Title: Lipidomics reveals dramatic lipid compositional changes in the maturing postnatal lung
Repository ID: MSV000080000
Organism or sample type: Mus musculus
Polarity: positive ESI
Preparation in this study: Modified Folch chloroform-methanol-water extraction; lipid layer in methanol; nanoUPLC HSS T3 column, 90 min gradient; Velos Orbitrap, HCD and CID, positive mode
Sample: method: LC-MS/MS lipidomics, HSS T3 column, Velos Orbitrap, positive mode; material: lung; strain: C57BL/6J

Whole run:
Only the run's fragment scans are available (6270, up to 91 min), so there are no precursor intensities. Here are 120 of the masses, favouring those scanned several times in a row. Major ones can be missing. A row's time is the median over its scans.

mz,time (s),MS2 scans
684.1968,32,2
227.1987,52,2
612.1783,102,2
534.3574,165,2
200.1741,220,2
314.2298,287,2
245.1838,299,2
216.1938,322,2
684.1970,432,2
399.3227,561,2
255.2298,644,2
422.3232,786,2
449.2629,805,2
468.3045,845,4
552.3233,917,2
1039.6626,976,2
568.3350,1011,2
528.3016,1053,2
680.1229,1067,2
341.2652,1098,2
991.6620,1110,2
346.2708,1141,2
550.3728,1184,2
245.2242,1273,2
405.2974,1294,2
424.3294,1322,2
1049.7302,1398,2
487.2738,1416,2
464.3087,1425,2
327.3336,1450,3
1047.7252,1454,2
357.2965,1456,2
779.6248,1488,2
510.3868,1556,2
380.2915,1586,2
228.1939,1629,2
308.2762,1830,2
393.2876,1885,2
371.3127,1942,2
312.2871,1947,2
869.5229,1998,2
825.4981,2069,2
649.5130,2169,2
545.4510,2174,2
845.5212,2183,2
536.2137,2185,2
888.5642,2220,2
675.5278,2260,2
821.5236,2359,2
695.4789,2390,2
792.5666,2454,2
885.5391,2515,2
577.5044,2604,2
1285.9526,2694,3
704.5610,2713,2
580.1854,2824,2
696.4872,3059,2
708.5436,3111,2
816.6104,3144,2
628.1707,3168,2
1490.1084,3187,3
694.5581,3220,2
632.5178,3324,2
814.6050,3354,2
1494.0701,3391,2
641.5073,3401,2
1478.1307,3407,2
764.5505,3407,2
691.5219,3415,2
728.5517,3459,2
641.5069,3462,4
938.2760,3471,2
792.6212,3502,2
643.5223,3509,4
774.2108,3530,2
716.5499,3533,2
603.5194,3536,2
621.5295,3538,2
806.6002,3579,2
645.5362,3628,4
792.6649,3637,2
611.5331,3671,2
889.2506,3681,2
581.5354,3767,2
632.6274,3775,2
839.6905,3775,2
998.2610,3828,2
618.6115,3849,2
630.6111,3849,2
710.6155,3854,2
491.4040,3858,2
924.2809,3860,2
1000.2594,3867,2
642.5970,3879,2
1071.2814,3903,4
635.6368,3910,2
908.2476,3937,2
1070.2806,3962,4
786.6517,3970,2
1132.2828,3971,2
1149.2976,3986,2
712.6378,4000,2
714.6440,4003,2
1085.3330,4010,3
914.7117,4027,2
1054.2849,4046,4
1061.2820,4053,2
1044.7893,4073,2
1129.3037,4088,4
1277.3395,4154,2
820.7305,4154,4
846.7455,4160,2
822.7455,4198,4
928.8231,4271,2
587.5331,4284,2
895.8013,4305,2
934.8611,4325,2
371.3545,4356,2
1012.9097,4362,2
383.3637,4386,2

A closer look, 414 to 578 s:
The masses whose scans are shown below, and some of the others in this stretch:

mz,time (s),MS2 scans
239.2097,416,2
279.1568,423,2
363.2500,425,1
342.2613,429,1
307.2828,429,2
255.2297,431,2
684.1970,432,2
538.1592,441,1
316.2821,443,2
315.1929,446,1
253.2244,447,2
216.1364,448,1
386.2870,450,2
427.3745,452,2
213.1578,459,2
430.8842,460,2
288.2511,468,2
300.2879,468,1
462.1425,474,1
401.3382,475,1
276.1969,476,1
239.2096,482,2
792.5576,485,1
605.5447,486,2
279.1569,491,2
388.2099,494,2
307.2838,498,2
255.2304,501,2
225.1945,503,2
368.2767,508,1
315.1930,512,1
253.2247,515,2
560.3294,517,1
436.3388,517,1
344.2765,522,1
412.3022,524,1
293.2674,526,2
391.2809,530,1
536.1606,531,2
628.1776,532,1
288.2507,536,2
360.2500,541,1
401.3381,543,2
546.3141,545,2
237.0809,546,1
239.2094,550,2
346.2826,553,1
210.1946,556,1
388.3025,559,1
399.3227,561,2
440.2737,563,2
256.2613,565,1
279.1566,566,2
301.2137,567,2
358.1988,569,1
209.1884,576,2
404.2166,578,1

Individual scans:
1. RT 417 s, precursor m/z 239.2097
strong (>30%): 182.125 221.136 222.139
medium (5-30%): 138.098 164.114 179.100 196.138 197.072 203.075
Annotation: Ion formula C14H27N2O+; adduct and structure open. This scan alone may not settle the call. Some main peaks are unassigned, so the spectrum may be mixed.

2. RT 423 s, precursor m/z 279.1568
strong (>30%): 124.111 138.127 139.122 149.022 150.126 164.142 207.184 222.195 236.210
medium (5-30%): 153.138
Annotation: Best ion formula, uncertain: C16H23O4+.

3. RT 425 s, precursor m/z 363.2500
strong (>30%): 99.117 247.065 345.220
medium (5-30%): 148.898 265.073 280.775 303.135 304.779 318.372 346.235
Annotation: Best ion formula, uncertain: C22H35O4+. Some main peaks are unassigned, so the spectrum may be mixed.

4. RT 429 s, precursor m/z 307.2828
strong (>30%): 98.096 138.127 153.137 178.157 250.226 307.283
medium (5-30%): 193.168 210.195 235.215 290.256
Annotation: Likely formula C18H34N4 ([M+H]+, ion C18H35N4+).
Ranked candidates for C18H34N4 [M+H]+:
- CC1(C)CC(=NN=C2CC(C)(C)NC(C)(C)C2)CC(C)(C)N1: 22%
- CCC1CC(=NN=C2CC(C)(C)NC(C)(C)C2)CC(C)(C)N1: 9%
- other: 69%
Peak assignments:
- 98.096: C6H12N+
- 138.127: C9H16N+
- 153.137: C9H17N2+
- 178.157: C12H20N+
- 193.168: C12H21N2+
- 210.195: C12H24N3+ loss of C6H11N
- 235.215: C15H27N2+ loss of C3H8N2
- 250.226: C15H28N3+ loss of C3H7N
- 290.256: C18H32N3+ loss of NH3
- 307.283: C18H35N4+ (precursor)

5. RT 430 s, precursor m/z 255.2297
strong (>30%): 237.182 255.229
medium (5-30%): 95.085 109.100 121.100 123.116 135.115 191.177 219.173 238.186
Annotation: Ion formula C16H31O2+; adduct and structure open.
Peak assignments:
- 95.085: C7H11+
- 109.100: C8H13+
- 121.100: C9H13+
- 123.116: C9H15+
- 135.115: C10H15+
- 191.177: C14H23+
- 255.229: C16H31O2+ (precursor)

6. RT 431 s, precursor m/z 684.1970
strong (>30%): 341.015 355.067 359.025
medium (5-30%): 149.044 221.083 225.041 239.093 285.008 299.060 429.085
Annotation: Reads as siloxane background ion.

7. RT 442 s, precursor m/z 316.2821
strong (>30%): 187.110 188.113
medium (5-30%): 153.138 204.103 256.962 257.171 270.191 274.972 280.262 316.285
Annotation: Formula: undetermined. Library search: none.

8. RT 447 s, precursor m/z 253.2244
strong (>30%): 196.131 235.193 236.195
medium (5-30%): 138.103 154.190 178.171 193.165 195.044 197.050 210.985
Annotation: Ion formula C15H29N2O+; adduct and structure open. This scan alone may not settle the call.

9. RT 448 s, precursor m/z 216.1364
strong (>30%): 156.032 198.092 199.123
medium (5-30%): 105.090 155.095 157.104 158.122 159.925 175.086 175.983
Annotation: Best ion formula, uncertain: C14H18NO+. This scan alone may not settle the call. Some main peaks are unassigned, so the spectrum may be mixed.

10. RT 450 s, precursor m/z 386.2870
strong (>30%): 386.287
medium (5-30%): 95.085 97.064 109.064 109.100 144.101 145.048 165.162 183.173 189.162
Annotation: Probably CAR 14:1;O, C21H39NO5, as [M+H]+.
Peak assignments:
- 95.085: C7H11+
- 97.064: C6H9O+
- 109.064: C7H9O+
- 109.100: C8H13+
- 144.101: C7H14NO2+
- 145.048: C6H9O4+
- 165.162: C12H21+
- 183.173: C12H23O+
- 189.162: C14H21+
- 386.287: C21H40NO5+ (precursor)

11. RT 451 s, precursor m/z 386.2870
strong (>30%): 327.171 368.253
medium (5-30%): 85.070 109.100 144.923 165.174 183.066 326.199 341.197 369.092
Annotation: Best ion formula, uncertain: C21H40NO5+.

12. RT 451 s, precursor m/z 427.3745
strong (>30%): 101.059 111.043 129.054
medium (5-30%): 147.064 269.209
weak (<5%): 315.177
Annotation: Likely formula C26H50O4 ([M+H]+, ion C26H51O4+).
Ranked candidates for C26H50O4 [M+H]+:
- bis(8-methylnonyl) hexanedioate, CC(C)CCCCCCCOC(=O)CCCCC(=O)OCCCCCCCC(C)C: 21%
- didecyl hexanedioate, CCCCCCCCCCOC(=O)CCCCC(=O)OCCCCCCCCCC: 8%
- bis(5-methyl-2-propan-2-ylhexyl) hexanedioate, CC(C)CCC(COC(=O)CCCCC(=O)OCC(CCC(C)C)C(C)C)C(C)C: 3%
- other: 68%
Peak assignments:
- 101.059: C5H9O2+
- 111.043: C6H7O2+
- 129.054: C6H9O3+
- 147.064: C6H11O4+
- 269.209: C16H29O3+

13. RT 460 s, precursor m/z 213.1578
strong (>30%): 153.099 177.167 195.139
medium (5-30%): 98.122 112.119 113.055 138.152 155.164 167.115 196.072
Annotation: Likely formula C11H20N2O2 ([M+H]+, ion C11H21N2O2+). Some main peaks are unassigned, so the spectrum may be mixed.

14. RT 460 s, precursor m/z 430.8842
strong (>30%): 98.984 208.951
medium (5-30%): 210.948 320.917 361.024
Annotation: Reads as inorganic or metal-containing ion.

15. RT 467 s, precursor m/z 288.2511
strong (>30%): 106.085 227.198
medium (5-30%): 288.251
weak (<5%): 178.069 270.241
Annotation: Likely Lauryl diethanolamide, CCCCCCCCCCCC(=O)N(CCO)CCO or a close isomer (C16H33NO3, [M+H]+). Class: Fatty Acyls.
Ranked candidates for C16H33NO3 [M+H]+:
- Lauryl diethanolamide, CCCCCCCCCCCC(=O)N(CCO)CCO: 43%
- other: 57%
Peak assignments:
- 106.085: C4H12NO2+
- 227.198: C14H27O2+ loss of C2H7NO
- 270.241: C16H32NO2+ loss of H2O
- 288.251: C16H34NO3+ (precursor)

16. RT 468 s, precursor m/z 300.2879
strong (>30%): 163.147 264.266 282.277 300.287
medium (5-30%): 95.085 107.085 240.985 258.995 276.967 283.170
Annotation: Tentative formulas, best first: C18H38NO2+, score 0.75. Top candidate: [M+H]+ of C18H37NO2. Assuming C18H38NO2+: fragment formulas: 282.277 C18H36NO+, 264.266 C18H34N+, 163.147 C12H19+, 107.085 C8H11+, 95.085 C7H11+. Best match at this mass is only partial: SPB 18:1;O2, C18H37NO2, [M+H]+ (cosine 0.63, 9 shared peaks).

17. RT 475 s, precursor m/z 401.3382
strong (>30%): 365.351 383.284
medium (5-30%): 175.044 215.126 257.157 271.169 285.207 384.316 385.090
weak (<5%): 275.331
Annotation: Best ion formula, uncertain: C27H45O2+. This scan alone may not settle the call. Some main peaks are unassigned, so the spectrum may be mixed.

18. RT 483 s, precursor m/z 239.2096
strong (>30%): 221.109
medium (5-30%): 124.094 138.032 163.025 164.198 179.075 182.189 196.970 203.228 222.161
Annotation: Ion formula C14H27N2O+; adduct and structure open. This scan alone may not settle the call. Some main peaks are unassigned, so the spectrum may be mixed.

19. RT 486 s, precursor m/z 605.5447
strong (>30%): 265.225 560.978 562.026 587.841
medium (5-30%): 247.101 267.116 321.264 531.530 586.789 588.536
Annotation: Ion formula C39H73O4+; adduct and structure open. This scan alone may not settle the call.

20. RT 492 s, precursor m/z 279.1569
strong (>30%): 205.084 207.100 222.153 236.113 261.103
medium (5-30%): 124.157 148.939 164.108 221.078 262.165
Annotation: Best ion formula, uncertain: C16H23O4+. Some main peaks are unassigned, so the spectrum may be mixed.

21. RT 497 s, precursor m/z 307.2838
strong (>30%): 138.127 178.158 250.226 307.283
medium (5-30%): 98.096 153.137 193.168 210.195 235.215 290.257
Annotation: Likely formula C18H34N4 ([M+H]+, ion C18H35N4+).
Ranked candidates for C18H34N4 [M+H]+:
- CC1(C)CC(=NN=C2CC(C)(C)NC(C)(C)C2)CC(C)(C)N1: 22%
- CCC1CC(=NN=C2CC(C)(C)NC(C)(C)C2)CC(C)(C)N1: 9%
- other: 69%
Peak assignments:
- 98.096: C6H12N+
- 138.127: C9H16N+
- 153.137: C9H17N2+
- 178.158: C12H20N+
- 193.168: C12H21N2+
- 210.195: C12H24N3+ loss of C6H11N
- 235.215: C15H27N2+ loss of C3H8N2
- 250.226: C15H28N3+ loss of C3H7N
- 290.257: C18H32N3+ loss of NH3
- 307.283: C18H35N4+ (precursor)

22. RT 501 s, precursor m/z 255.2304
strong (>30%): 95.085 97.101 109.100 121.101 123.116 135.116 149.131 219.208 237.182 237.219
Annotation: Ion formula C16H31O2+; adduct and structure open.
Peak assignments:
- 95.085: C7H11+
- 97.101: C7H13+
- 109.100: C8H13+
- 121.101: C9H13+
- 123.116: C9H15+
- 135.116: C10H15+
- 237.219: C16H29O+ loss of H2O

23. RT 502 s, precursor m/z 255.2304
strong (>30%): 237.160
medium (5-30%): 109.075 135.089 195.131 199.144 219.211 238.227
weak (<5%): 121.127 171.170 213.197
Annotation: Ion formula C16H31O2+; adduct and structure open. This scan alone may not settle the call. Some main peaks are unassigned, so the spectrum may be mixed.

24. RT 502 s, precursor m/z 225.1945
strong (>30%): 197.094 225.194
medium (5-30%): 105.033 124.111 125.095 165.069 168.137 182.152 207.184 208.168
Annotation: Losses from the precursor: NH3 to 208.168. Small ions: 168.137 C10H18NO+, 125.095 C8H13O+, 124.111 C8H14N+. Formula: undetermined. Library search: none.

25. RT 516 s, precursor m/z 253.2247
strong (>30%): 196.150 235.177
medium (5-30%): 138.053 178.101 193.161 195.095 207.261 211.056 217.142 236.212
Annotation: Ion formula C15H29N2O+; adduct and structure open. This scan alone may not settle the call. Some main peaks are unassigned, so the spectrum may be mixed.

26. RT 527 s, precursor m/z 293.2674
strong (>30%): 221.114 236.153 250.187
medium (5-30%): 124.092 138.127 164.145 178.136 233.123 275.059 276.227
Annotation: Ion formula C17H33N4+; adduct and structure open. This scan alone may not settle the call. Some main peaks are unassigned, so the spectrum may be mixed.

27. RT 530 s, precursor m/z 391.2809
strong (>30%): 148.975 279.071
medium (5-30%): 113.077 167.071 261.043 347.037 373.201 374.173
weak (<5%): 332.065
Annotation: Best ion formula, uncertain: C24H39O4+. This scan alone may not settle the call. Some main peaks are unassigned, so the spectrum may be mixed.

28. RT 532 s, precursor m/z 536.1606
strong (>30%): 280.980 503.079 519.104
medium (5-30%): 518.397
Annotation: Reads as siloxane background ion. This scan alone may not settle the call.

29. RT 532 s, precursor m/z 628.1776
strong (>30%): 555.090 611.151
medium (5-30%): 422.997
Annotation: Losses from the precursor: NH3 to 611.151. Tentative formulas, best first: C22H34N3O18+, score 0.84. Assuming C22H34N3O18+: assigned product ions: 611.151 C22H31N2O18+, 555.090 C18H23N2O18+, 422.997 C8H11N2O18+. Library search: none.

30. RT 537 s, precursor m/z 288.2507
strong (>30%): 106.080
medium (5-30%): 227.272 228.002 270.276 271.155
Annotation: Best ion formula, uncertain: C16H34NO3+. Some main peaks are unassigned, so the spectrum may be mixed.

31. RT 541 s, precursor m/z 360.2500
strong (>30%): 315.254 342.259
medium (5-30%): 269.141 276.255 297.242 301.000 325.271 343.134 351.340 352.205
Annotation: Best ion formula, uncertain: C22H34NO3+. Some main peaks are unassigned, so the spectrum may be mixed.

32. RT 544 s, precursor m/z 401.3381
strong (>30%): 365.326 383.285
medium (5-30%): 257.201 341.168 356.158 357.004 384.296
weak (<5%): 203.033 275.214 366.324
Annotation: Ion formula C27H45O2+; adduct and structure open. This scan alone may not settle the call. Some main peaks are unassigned, so the spectrum may be mixed.

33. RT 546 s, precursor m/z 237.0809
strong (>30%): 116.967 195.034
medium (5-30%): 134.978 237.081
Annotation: Reads as inorganic or metal-containing ion.

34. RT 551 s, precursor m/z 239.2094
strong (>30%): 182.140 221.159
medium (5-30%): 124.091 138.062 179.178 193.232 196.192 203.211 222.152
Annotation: Ion formula C14H27N2O+; adduct and structure open. This scan alone may not settle the call. Some main peaks are unassigned, so the spectrum may be mixed.

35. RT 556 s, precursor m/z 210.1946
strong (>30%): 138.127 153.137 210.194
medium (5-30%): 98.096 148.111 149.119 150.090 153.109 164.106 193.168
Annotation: Likely formula C12H23N3 ([M+H]+, ion C12H24N3+).
Peak assignments:
- 98.096: C6H12N+
- 138.127: C9H16N+ loss of C3H8N2
- 149.119: C10H15N+•
- 153.137: C9H17N2+ loss of C3H7N
- 193.168: C12H21N2+ loss of NH3
- 210.194: C12H24N3+ (precursor)

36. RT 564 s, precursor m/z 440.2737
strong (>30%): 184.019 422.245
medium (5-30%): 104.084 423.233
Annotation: Ion formula C20H43NO7P+; adduct and structure open. This scan alone may not settle the call.

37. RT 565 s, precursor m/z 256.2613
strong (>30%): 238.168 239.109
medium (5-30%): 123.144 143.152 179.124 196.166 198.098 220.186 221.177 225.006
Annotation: Best ion formula, uncertain: C16H34NO+. Some main peaks are unassigned, so the spectrum may be mixed.

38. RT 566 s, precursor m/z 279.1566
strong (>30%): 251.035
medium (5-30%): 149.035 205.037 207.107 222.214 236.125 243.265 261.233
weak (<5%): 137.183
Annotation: Best ion formula, uncertain: C16H23O4+. This scan alone may not settle the call. Some main peaks are unassigned, so the spectrum may be mixed.

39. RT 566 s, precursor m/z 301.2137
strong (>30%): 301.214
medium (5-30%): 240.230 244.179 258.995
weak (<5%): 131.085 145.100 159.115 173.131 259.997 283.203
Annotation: Best ion formula, uncertain: C20H29O2+.

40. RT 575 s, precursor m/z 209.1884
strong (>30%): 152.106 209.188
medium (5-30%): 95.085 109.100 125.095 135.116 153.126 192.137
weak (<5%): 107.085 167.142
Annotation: Likely formula C14H24O ([M+H]+, ion C14H25O+).
Peak assignments:
- 95.085: C7H11+
- 107.085: C8H11+
- 109.100: C8H13+
- 125.095: C8H13O+ loss of C6H12
- 135.116: C10H15+ loss of C4H10O
- 153.126: C10H17O+ loss of C4H8
- 167.142: C11H19O+ loss of C3H6
- 209.188: C14H25O+ (precursor)

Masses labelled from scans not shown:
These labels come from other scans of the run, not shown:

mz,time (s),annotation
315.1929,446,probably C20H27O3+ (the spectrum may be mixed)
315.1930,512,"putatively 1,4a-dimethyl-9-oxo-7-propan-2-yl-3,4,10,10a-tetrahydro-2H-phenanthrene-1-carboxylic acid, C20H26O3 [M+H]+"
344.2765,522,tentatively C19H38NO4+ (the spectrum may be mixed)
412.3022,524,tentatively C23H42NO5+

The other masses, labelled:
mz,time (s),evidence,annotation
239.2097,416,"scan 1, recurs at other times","probably C14H27N2O+ (the spectrum may be mixed) (perhaps background, or a peak's tail)"
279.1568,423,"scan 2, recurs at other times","tentatively C16H23O4+ (perhaps background, or a peak's tail)"
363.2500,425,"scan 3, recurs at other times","tentatively C22H35O4+ (the spectrum may be mixed) (perhaps background, or a peak's tail)"
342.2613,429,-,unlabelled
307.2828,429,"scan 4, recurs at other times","probably C18H34N4 [M+H]+ (perhaps background, or a peak's tail)"
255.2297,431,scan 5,C16H31O2+
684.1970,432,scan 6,probably a siloxane background ion
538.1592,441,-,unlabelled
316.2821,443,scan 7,unlabelled
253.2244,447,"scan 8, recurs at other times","probably C15H29N2O+ (perhaps background, or a peak's tail)"
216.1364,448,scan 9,tentatively C14H18NO+ (the spectrum may be mixed)
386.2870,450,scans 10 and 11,"likely CAR 14:1;O, C21H39NO5 [M+H]+"
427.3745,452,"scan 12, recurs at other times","probably C26H50O4 [M+H]+ (perhaps background, or a peak's tail)"
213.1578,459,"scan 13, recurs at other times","probably C11H20N2O2 [M+H]+ (the spectrum may be mixed) (perhaps background, or a peak's tail)"
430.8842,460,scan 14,probably an inorganic or metal-containing ion
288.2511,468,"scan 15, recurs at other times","likely Lauryl diethanolamide or an isomer, C16H33NO3 [M+H]+, usually a lab contaminant (perhaps background, or a peak's tail)"
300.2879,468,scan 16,unlabelled
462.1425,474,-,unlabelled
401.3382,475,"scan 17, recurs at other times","tentatively C27H45O2+ (the spectrum may be mixed) (perhaps background, or a peak's tail)"
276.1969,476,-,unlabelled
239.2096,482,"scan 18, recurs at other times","probably C14H27N2O+ (the spectrum may be mixed) (perhaps background, or a peak's tail)"
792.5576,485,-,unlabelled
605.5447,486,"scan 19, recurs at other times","probably C39H73O4+ (perhaps background, or a peak's tail)"
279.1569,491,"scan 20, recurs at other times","tentatively C16H23O4+ (the spectrum may be mixed) (perhaps background, or a peak's tail)"
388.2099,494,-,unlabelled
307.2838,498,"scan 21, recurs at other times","probably C18H34N4 [M+H]+ (perhaps background, or a peak's tail)"
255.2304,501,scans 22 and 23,C16H31O2+
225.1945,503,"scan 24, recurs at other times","unlabelled (perhaps background, or a peak's tail)"
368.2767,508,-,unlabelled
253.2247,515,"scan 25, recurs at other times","probably C15H29N2O+ (the spectrum may be mixed) (perhaps background, or a peak's tail)"
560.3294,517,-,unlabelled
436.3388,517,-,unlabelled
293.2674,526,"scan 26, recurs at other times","probably C17H33N4+ (the spectrum may be mixed) (perhaps background, or a peak's tail)"
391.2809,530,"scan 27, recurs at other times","tentatively C24H39O4+ (the spectrum may be mixed) (perhaps background, or a peak's tail)"
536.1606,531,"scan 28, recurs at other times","probably a siloxane background ion (perhaps background, or a peak's tail)"
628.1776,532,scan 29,unlabelled
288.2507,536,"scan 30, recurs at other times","tentatively C16H34NO3+ (the spectrum may be mixed) (perhaps background, or a peak's tail)"
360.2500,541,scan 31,tentatively C22H34NO3+ (the spectrum may be mixed)
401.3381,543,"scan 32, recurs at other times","probably C27H45O2+ (the spectrum may be mixed) (perhaps background, or a peak's tail)"
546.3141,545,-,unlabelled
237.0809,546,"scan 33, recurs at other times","probably an inorganic or metal-containing ion (perhaps background, or a peak's tail)"
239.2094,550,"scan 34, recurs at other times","probably C14H27N2O+ (the spectrum may be mixed) (perhaps background, or a peak's tail)"
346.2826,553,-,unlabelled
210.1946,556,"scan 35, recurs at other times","probably C12H23N3 [M+H]+ (perhaps background, or a peak's tail)"
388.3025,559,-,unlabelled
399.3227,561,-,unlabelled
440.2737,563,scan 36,probably C20H43NO7P+
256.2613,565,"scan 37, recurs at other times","tentatively C16H34NO+ (the spectrum may be mixed) (perhaps background, or a peak's tail)"
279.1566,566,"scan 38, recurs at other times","tentatively C16H23O4+ (the spectrum may be mixed) (perhaps background, or a peak's tail)"
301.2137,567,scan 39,tentatively C20H29O2+
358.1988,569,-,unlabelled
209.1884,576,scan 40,probably C14H24O [M+H]+
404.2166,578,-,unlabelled